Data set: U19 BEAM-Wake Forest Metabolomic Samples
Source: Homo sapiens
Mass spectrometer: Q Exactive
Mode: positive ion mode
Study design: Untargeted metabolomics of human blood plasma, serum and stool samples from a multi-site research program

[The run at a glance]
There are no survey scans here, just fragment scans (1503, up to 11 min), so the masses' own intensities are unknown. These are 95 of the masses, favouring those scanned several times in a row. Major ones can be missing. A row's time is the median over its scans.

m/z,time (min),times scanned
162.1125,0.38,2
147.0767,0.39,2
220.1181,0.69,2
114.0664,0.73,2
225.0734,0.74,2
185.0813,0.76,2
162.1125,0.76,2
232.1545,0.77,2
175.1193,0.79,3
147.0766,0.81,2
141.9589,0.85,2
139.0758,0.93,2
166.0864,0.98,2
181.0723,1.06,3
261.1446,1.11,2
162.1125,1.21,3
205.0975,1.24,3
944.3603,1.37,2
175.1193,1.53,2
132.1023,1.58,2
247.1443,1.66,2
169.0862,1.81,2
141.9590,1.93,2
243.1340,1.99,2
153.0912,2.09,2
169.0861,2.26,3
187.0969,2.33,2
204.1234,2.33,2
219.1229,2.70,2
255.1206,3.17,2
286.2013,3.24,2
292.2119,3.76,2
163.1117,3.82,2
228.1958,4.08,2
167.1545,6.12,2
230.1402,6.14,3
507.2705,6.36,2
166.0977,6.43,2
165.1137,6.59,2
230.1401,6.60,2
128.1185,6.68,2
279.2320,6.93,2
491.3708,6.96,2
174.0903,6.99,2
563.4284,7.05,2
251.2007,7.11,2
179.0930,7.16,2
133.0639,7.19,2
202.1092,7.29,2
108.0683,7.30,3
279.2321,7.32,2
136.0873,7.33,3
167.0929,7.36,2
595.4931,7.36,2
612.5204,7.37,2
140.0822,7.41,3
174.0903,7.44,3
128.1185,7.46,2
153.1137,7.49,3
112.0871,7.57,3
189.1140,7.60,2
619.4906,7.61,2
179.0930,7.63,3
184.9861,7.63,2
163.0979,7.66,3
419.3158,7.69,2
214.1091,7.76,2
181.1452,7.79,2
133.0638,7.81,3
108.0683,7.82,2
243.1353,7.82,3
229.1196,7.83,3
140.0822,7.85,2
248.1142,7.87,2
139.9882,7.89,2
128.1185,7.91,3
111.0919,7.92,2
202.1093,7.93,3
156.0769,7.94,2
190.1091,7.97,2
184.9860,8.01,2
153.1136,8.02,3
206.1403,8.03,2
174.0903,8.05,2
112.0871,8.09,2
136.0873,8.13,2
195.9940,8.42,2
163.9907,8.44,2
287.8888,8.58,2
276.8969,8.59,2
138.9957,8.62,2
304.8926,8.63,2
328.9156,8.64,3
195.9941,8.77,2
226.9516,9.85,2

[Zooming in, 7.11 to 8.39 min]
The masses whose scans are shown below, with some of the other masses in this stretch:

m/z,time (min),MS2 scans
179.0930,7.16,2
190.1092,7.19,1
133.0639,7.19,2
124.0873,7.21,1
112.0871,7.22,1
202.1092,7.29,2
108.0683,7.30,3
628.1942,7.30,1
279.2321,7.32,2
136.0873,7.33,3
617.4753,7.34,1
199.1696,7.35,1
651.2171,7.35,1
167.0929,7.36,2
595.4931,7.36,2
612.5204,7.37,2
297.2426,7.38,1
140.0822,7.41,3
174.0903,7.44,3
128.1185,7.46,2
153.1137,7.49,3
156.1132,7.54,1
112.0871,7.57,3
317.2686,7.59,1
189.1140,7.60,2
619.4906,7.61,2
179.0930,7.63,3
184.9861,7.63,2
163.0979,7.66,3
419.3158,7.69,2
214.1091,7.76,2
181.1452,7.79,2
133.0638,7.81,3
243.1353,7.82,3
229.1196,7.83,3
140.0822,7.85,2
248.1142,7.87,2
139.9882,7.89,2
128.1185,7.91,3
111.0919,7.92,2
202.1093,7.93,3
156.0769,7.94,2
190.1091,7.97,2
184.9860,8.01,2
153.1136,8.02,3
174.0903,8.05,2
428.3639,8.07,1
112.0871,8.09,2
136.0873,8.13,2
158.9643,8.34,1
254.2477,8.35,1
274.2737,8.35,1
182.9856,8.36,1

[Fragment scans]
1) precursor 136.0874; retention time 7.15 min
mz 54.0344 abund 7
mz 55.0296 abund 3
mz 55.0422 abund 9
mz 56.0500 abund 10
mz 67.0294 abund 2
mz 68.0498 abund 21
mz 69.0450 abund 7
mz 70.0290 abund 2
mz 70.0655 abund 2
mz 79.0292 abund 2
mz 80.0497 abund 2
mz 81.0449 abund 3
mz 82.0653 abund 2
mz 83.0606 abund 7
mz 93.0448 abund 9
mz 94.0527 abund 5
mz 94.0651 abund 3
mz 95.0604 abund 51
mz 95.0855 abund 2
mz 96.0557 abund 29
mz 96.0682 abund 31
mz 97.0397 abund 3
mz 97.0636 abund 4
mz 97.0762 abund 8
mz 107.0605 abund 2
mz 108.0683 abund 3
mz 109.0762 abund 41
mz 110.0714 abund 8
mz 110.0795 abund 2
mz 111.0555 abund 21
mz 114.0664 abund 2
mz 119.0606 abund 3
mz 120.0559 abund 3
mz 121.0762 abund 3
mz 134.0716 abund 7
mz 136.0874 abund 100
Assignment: The ion is C7H10N3+.
Peak assignments:
- 54.0344 C3H4N+
- 55.0296 C2H3N2+
- 56.0500 C3H6N+
- 68.0498 C4H6N+
- 69.0450 C3H5N2+
- 70.0655 C4H8N+
- 79.0292 C4H3N2+
- 81.0449 C4H5N2+
- 82.0653 C5H8N+
- 83.0606 C4H7N2+
- 93.0448 C5H5N2+
- 94.0527 C5H6N2+•
- 94.0651 C6H8N+
- 95.0604 C5H7N2+
- 96.0557 C4H6N3+
- 97.0762 C5H9N2+
- 107.0605 C6H7N2+
- 109.0762 C6H9N2+
- 110.0714 C5H8N3+
- 119.0606 C7H7N2+
- 120.0559 C6H6N3+
- 136.0874 C7H10N3+ precursor

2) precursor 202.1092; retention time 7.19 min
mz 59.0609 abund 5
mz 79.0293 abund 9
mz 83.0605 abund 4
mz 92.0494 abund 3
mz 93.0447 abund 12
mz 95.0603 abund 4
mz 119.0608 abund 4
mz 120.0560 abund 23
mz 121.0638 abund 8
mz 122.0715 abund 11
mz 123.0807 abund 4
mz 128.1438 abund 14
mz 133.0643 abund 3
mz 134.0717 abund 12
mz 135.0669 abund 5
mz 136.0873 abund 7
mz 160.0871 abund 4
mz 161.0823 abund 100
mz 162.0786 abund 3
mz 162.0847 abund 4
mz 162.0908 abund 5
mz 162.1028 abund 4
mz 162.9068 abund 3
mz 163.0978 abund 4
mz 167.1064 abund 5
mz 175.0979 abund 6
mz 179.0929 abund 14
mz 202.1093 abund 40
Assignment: The ion is C10H12N5+.
Peak assignments:
- 59.0609 C2H7N2+
- 79.0293 C4H3N2+
- 83.0605 C4H7N2+
- 93.0447 C5H5N2+
- 119.0608 C7H7N2+
- 120.0560 C6H6N3+
- 122.0715 C6H8N3+
- 134.0717 C7H8N3+
- 135.0669 C6H7N4+
- 136.0873 C7H10N3+
- 161.0823 C8H9N4+
- 162.1028 C9H12N3+
- 175.0979 C9H11N4+
- 202.1093 C10H12N5+ precursor

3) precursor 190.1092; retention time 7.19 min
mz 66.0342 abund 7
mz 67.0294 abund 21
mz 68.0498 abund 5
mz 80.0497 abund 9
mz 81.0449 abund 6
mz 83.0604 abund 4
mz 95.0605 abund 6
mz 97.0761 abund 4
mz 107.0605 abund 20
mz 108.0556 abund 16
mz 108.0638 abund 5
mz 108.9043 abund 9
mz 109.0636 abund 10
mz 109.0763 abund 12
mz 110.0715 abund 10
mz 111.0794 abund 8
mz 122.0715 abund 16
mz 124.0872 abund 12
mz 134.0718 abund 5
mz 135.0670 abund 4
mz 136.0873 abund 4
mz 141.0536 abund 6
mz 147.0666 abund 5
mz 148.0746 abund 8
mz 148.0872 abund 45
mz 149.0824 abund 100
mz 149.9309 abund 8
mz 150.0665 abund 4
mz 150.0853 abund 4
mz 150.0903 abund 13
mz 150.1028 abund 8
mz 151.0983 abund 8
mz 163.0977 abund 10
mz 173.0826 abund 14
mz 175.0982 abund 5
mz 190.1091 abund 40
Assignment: The ion is C9H12N5+.
Peak assignments:
- 66.0342 C4H4N+
- 67.0294 C3H3N2+
- 68.0498 C4H6N+
- 80.0497 C5H6N+
- 81.0449 C4H5N2+
- 83.0604 C4H7N2+
- 95.0605 C5H7N2+
- 97.0761 C5H9N2+
- 107.0605 C6H7N2+
- 108.0556 C5H6N3+
- 109.0763 C6H9N2+
- 110.0715 C5H8N3+
- 122.0715 C6H8N3+
- 124.0872 C6H10N3+
- 134.0718 C7H8N3+
- 136.0873 C7H10N3+
- 147.0666 C7H7N4+
- 148.0872 C8H10N3+
- 149.0824 C7H9N4+
- 150.0903 C7H10N4+•
- 150.1028 C8H12N3+
- 151.0983 C7H11N4+
- 163.0977 C8H11N4+
- 173.0826 C9H9N4+
- 190.1091 C9H12N5+ precursor

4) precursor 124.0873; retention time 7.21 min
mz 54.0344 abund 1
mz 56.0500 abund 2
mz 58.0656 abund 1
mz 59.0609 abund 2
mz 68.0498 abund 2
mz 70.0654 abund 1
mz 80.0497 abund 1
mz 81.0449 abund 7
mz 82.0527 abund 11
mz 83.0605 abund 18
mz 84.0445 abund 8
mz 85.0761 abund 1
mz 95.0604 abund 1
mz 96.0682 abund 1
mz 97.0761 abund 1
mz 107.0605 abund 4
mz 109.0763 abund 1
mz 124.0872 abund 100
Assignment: The ion is C6H10N3+.
Peak assignments:
- 54.0344 C3H4N+
- 56.0500 C3H6N+
- 59.0609 C2H7N2+
- 68.0498 C4H6N+
- 70.0654 C4H8N+
- 81.0449 C4H5N2+
- 83.0605 C4H7N2+
- 85.0761 C4H9N2+
- 95.0604 C5H7N2+
- 97.0761 C5H9N2+
- 107.0605 C6H7N2+
- 124.0872 C6H10N3+ precursor

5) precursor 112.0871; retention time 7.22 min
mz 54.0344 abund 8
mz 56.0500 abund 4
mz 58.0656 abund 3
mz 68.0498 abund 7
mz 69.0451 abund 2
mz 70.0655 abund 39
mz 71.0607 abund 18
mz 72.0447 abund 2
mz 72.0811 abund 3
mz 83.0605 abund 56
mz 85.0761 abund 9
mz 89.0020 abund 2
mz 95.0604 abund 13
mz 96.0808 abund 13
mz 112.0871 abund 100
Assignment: The ion is C5H10N3+.
Peak assignments:
- 54.0344 C3H4N+
- 56.0500 C3H6N+
- 58.0656 C3H8N+
- 68.0498 C4H6N+
- 70.0655 C4H8N+
- 71.0607 C3H7N2+
- 72.0811 C4H10N+
- 83.0605 C4H7N2+
- 85.0761 C4H9N2+
- 95.0604 C5H7N2+
- 112.0871 C5H10N3+ precursor

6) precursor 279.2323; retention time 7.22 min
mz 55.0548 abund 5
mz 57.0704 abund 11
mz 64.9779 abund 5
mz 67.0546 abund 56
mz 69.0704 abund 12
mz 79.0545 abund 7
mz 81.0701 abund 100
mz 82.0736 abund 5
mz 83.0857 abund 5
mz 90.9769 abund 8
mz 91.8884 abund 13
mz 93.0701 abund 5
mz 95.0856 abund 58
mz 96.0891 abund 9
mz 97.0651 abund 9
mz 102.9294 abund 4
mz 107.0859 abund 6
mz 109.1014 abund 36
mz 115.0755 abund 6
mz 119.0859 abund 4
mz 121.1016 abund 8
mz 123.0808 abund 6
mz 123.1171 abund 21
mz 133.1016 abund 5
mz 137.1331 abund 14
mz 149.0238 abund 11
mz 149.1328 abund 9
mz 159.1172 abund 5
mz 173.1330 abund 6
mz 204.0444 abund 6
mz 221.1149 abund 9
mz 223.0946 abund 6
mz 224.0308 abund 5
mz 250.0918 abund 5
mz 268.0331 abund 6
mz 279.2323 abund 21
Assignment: The ion is C18H31O2+. Class: Fatty Acyls.
Peak assignments:
- 55.0548 C4H7+
- 57.0704 C4H9+
- 67.0546 C5H7+
- 69.0704 C5H9+
- 79.0545 C6H7+
- 81.0701 C6H9+
- 83.0857 C6H11+
- 93.0701 C7H9+
- 95.0856 C7H11+
- 97.0651 C6H9O+
- 107.0859 C8H11+
- 109.1014 C8H13+
- 115.0755 C6H11O2+
- 119.0859 C9H11+
- 121.1016 C9H13+
- 123.0808 C8H11O+
- 123.1171 C9H15+
- 133.1016 C10H13+
- 137.1331 C10H17+
- 149.1328 C11H17+
- 279.2323 C18H31O2+ precursor

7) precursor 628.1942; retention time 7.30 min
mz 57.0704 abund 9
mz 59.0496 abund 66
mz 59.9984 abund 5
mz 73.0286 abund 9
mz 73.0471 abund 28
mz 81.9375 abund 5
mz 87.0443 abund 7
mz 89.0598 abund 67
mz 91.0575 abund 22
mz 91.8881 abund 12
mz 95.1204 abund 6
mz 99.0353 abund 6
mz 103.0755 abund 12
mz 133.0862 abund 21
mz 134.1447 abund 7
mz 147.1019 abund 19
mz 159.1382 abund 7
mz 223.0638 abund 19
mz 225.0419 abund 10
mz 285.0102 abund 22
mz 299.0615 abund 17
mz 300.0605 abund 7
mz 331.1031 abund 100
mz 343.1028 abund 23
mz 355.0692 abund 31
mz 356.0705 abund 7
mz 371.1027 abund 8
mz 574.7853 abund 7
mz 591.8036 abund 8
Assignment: Reads as siloxane background ion. This scan alone may not settle the call.

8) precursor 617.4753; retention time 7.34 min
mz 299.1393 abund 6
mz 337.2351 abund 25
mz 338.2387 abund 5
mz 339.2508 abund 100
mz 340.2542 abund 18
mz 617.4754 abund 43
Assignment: C36H66NaO6+; most likely C36H66O6 as [M+Na]+. No structure assigned.
Peak assignments:
- 337.2351 C18H34NaO4+
- 339.2508 C18H36NaO4+
- 617.4754 C36H66NaO6+ precursor

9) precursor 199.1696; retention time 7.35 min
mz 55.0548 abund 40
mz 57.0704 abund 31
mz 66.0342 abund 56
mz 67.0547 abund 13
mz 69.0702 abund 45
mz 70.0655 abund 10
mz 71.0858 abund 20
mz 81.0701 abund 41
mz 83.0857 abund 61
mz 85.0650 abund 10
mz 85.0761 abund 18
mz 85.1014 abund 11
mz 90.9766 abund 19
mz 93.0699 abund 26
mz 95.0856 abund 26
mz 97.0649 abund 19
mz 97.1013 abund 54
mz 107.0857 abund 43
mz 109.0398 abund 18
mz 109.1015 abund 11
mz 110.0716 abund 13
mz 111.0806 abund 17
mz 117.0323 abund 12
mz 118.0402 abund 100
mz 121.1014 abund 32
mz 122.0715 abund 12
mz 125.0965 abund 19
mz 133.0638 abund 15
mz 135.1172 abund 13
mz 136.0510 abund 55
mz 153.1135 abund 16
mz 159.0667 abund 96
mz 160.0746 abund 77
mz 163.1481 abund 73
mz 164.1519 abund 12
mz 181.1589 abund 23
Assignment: Mass differences fit H2O to 181.1589, 2 H2O to 163.1481. Low-mass fragments fit 125.0965 C8H13O+, 111.0806 C7H11O+, 109.1015 C8H13+, 97.1013 C7H13+, 97.0649 C6H9O+, 95.0856 C7H11+, 85.1014 C6H13+, 85.0650 C5H9O+, 83.0857 C6H11+, 81.0701 C6H9+, 71.0858 C5H11+, 69.0702 C5H9+, 67.0547 C5H7+, 57.0704 C4H9+, 55.0548 C4H7+. No formula scored well. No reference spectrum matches.

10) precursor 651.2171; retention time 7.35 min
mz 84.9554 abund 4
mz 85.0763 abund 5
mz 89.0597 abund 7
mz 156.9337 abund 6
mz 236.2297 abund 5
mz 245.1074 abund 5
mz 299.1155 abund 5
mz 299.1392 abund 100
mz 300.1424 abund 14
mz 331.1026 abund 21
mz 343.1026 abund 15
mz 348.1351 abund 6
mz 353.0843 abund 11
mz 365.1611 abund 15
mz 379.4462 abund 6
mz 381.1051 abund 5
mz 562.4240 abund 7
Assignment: Low-mass fragments fit 89.0597 C4H9O2+, 85.0763 C4H9N2+. No formula scored well. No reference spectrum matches.

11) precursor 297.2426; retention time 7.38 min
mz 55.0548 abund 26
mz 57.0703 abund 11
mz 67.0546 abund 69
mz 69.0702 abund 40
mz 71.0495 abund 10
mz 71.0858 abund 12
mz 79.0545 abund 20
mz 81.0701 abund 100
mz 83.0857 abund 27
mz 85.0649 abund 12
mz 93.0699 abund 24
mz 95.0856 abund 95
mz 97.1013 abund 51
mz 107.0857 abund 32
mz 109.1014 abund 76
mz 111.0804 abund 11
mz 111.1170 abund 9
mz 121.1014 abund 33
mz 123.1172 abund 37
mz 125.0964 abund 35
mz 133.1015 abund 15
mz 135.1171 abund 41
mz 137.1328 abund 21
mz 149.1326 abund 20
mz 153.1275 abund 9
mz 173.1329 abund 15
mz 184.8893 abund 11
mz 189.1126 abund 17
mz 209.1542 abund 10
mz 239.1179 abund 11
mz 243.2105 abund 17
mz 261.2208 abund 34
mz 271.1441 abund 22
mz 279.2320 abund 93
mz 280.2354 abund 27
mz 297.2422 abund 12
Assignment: A weak lead: FA 18:1;O2, C18H34O4, [M+H-H2O]+.
Peak assignments:
- 55.0548 C4H7+
- 57.0703 C4H9+
- 67.0546 C5H7+
- 69.0702 C5H9+
- 71.0495 C4H7O+
- 71.0858 C5H11+
- 79.0545 C6H7+
- 81.0701 C6H9+
- 83.0857 C6H11+
- 85.0649 C5H9O+
- 93.0699 C7H9+
- 95.0856 C7H11+
- 97.1013 C7H13+
- 107.0857 C8H11+
- 109.1014 C8H13+
- 111.0804 C7H11O+
- 111.1170 C8H15+
- 121.1014 C9H13+
- 123.1172 C9H15+
- 125.0964 C8H13O+
- 133.1015 C10H13+
- 135.1171 C10H15+
- 137.1328 C10H17+
- 149.1326 C11H17+
- 153.1275 C10H17O+
- 209.1542 C13H21O2+
- 243.2105 C18H27+
- 261.2208 C18H29O+
- 279.2320 C18H31O2+
- 297.2422 C18H33O3+ precursor

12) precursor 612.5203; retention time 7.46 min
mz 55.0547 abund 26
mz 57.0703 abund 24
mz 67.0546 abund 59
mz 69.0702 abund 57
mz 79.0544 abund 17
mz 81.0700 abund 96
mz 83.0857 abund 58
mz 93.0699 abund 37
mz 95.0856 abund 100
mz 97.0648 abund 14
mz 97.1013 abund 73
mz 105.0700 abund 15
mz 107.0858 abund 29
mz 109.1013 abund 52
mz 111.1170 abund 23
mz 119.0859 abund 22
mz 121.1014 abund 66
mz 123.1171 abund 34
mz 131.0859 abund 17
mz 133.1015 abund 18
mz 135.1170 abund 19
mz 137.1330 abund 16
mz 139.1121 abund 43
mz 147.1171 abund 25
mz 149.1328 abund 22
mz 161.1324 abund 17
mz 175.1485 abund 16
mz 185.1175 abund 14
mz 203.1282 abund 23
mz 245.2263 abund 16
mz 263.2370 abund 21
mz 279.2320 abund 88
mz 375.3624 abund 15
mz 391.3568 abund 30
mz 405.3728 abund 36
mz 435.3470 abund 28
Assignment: Elutes with scan 8, and the two masses fit one molecule, C36H66O6, as [M+Na]+ there and [M+NH4]+ here. Probably FA 36:3;O4, C36H66O6, as [M+NH4]+.
Peak assignments:
- 55.0547 C4H7+
- 57.0703 C4H9+
- 67.0546 C5H7+
- 69.0702 C5H9+
- 79.0544 C6H7+
- 81.0700 C6H9+
- 83.0857 C6H11+
- 93.0699 C7H9+
- 95.0856 C7H11+
- 97.0648 C6H9O+
- 97.1013 C7H13+
- 105.0700 C8H9+
- 107.0858 C8H11+
- 109.1013 C8H13+
- 111.1170 C8H15+
- 119.0859 C9H11+
- 121.1014 C9H13+
- 123.1171 C9H15+
- 131.0859 C10H11+
- 133.1015 C10H13+
- 135.1170 C10H15+
- 137.1330 C10H17+
- 139.1121 C9H15O+
- 147.1171 C11H15+
- 149.1328 C11H17+
- 161.1324 C12H17+
- 175.1485 C13H19+
- 185.1175 C10H17O3+
- 203.1282 C10H19O4+
- 245.2263 C18H29+
- 263.2370 C18H31O+
- 279.2320 C18H31O2+
- 375.3624 C26H47O+
- 391.3568 C26H47O2+
- 405.3728 C27H49O2+

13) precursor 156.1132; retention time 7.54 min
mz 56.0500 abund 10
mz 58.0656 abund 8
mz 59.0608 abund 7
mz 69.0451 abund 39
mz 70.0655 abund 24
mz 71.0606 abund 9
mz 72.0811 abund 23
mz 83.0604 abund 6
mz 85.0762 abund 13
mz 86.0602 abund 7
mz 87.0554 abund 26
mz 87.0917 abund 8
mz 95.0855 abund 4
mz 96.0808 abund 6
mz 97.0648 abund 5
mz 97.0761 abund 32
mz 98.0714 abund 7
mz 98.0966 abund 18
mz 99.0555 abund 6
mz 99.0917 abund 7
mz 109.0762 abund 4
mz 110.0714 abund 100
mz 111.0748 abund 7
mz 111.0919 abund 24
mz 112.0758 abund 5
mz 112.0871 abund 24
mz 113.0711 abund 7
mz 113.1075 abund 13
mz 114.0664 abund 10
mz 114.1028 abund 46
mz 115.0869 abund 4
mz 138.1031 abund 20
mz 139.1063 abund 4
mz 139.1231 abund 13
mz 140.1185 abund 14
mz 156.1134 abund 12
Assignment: The ion is C7H14N3O+.
Peak assignments:
- 56.0500 C3H6N+
- 58.0656 C3H8N+
- 59.0608 C2H7N2+
- 69.0451 C3H5N2+
- 70.0655 C4H8N+
- 71.0606 C3H7N2+
- 72.0811 C4H10N+
- 83.0604 C4H7N2+
- 85.0762 C4H9N2+
- 86.0602 C4H8NO+
- 87.0554 C3H7N2O+
- 87.0917 C4H11N2+
- 96.0808 C6H10N+
- 97.0648 C6H9O+
- 97.0761 C5H9N2+
- 98.0714 C4H8N3+
- 98.0966 C6H12N+
- 99.0555 C4H7N2O+
- 99.0917 C5H11N2+
- 109.0762 C6H9N2+
- 110.0714 C5H8N3+
- 111.0919 C6H11N2+
- 112.0871 C5H10N3+
- 113.0711 C5H9N2O+
- 113.1075 C6H13N2+
- 114.0664 C4H8N3O+
- 114.1028 C5H12N3+
- 115.0869 C5H11N2O+
- 138.1031 C7H12N3+
- 156.1134 C7H14N3O+ precursor

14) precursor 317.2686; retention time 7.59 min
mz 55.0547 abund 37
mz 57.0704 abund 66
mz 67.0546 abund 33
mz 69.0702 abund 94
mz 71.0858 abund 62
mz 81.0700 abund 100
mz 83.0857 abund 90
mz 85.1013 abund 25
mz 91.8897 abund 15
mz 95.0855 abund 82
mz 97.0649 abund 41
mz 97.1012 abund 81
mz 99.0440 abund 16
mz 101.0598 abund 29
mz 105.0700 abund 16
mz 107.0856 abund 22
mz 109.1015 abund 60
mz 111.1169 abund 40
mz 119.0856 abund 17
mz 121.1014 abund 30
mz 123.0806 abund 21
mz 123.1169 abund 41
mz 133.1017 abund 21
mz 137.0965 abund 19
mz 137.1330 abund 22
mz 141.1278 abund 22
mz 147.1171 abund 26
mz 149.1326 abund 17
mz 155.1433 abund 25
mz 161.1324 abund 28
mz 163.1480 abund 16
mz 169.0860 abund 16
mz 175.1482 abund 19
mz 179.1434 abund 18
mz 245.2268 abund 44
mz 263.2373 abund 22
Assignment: [M+H]+ of C18H36O4; probably 9,10-Dihydroxystearic acid, CCCCCCCCC(O)C(O)CCCCCCCC(=O)O or a near isomer. Class: Fatty Acyls.
Peak assignments:
- 55.0547 C4H7+
- 57.0704 C4H9+
- 67.0546 C5H7+
- 69.0702 C5H9+
- 71.0858 C5H11+
- 81.0700 C6H9+
- 83.0857 C6H11+
- 85.1013 C6H13+
- 95.0855 C7H11+
- 97.0649 C6H9O+
- 97.1012 C7H13+
- 99.0440 C5H7O2+
- 101.0598 C5H9O2+
- 105.0700 C8H9+
- 107.0856 C8H11+
- 109.1015 C8H13+
- 111.1169 C8H15+
- 119.0856 C9H11+
- 121.1014 C9H13+
- 123.0806 C8H11O+
- 123.1169 C9H15+
- 133.1017 C10H13+
- 137.0965 C9H13O+
- 137.1330 C10H17+
- 141.1278 C9H17O+
- 147.1171 C11H15+
- 149.1326 C11H17+
- 155.1433 C10H19O+
- 161.1324 C12H17+
- 163.1480 C12H19+
- 245.2268 C18H29+
- 263.2373 C18H31O+

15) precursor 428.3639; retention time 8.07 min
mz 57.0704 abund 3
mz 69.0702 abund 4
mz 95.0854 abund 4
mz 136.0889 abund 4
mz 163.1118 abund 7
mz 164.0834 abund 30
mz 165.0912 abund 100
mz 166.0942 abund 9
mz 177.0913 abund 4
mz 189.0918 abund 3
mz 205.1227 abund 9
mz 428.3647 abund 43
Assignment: Low-mass fragments fit 165.0912 C10H13O2+, 163.1118 C11H15O+. No formula scored well. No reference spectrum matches.

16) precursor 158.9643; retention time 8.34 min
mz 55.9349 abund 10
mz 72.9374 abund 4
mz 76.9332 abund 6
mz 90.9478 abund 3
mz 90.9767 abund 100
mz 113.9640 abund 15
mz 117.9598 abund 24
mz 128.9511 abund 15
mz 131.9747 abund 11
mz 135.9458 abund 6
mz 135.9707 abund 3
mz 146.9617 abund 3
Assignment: Reads as salt cluster ion.

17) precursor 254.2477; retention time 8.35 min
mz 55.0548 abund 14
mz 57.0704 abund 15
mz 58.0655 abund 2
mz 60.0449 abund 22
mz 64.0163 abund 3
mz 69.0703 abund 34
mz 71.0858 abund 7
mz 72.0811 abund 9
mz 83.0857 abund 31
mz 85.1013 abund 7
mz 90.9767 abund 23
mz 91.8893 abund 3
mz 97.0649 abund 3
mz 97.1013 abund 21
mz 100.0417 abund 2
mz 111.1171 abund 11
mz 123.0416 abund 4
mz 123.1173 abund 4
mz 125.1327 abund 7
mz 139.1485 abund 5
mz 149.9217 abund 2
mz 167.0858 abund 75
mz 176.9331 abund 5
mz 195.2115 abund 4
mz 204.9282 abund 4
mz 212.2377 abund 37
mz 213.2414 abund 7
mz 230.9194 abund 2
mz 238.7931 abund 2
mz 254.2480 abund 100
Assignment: The ion is C16H32NO+.
Chance of each structure:
- N-(3-hydroxytetradecan-2-yl)acetamide, CCCCCCCCCCCC(O)C(C)NC(C)=O as [M+H-H2O]+ (20%)
- N-[(Z)-tetradec-9-enyl]acetamide, CCCCC=CCCCCCCCCNC(C)=O as [M+H]+ (6%)
- other (74%)
Peak assignments:
- 55.0548 C4H7+
- 57.0704 C4H9+
- 60.0449 C2H6NO+
- 69.0703 C5H9+
- 71.0858 C5H11+
- 72.0811 C4H10N+
- 83.0857 C6H11+
- 85.1013 C6H13+
- 97.1013 C7H13+
- 111.1171 C8H15+
- 123.1173 C9H15+
- 125.1327 C9H17+
- 139.1485 C10H19+
- 195.2115 C14H27+
- 212.2377 C14H30N+
- 254.2480 C16H32NO+ precursor

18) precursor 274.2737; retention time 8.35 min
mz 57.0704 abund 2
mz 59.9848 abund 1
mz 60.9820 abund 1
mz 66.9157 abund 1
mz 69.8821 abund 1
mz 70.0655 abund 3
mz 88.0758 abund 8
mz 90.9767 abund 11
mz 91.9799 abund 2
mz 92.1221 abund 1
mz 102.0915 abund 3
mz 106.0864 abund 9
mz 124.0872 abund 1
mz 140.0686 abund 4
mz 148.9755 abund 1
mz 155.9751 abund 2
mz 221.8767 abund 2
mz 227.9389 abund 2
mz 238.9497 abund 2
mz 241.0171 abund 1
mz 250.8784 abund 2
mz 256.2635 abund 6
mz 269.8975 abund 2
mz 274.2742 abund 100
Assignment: The ion is C16H36NO2+.

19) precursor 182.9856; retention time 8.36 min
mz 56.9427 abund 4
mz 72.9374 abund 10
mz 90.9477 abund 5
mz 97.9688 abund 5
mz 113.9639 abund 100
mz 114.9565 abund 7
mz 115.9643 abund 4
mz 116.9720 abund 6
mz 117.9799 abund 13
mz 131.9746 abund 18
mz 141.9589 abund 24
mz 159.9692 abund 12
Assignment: Reads as inorganic or metal-containing ion.

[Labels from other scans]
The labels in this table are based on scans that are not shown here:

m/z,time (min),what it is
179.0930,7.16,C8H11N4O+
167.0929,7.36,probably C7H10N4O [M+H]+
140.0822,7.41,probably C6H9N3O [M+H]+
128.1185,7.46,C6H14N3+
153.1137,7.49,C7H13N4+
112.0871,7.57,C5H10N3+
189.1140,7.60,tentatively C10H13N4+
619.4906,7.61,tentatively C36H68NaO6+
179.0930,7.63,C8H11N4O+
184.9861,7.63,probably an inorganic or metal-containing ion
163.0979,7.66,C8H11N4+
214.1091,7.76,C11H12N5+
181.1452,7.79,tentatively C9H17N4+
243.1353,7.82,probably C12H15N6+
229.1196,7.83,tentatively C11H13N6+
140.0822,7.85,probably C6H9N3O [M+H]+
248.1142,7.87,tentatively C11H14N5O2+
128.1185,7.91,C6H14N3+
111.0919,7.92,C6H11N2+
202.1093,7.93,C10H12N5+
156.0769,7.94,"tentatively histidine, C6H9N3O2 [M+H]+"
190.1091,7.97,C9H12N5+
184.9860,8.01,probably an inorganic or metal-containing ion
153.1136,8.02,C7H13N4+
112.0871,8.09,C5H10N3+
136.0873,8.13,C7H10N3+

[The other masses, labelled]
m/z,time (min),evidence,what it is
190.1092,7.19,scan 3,C9H12N5+
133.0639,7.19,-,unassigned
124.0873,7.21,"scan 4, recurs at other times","C6H10N3+ (perhaps background, or a peak's tail)"
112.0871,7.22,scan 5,C5H10N3+
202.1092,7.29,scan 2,C10H12N5+
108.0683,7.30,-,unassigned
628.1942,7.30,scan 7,probably a siloxane background ion
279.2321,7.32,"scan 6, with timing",probably [M+H-2H2O]+ of the molecule that gives 297.2426 (tentatively FA 18:1;O2)
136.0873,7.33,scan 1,C7H10N3+
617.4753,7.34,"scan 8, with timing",probably [M+Na]+ of the molecule that gives 612.5204 (likely FA 36:3;O4)
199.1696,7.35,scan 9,unassigned
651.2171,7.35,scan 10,unassigned
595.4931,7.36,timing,probably [M+H]+ of the molecule that gives 612.5204 (likely FA 36:3;O4)
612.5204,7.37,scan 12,"likely FA 36:3;O4, C36H66O6 [M+NH4]+"
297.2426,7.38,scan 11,"tentatively FA 18:1;O2, C18H34O4 [M+H-H2O]+"
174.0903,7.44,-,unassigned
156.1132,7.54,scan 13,C7H14N3O+
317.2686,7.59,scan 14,"likely 9,10-Dihydroxystearic acid or an isomer, C18H36O4 [M+H]+"
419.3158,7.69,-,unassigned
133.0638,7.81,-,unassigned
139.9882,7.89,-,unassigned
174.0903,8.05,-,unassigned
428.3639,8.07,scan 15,unassigned
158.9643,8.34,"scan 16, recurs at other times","probably a salt cluster ion (perhaps background, or a peak's tail)"
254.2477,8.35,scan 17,C16H32NO+
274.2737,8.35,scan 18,probably C16H36NO2+
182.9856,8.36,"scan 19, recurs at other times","probably an inorganic or metal-containing ion (perhaps background, or a peak's tail)"

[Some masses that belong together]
- At 7.37 min, 3 masses probably come from one molecule, likely FA 36:3;O4 (C36H66O6): 612.5204 [M+NH4]+, 595.4931 [M+H]+ and 617.4753 [M+Na]+.
- At 7.38 min, 2 masses probably come from one molecule, tentatively FA 18:1;O2 (C18H34O4): 297.2426 [M+H-H2O]+ and 279.2321 [M+H-2H2O]+.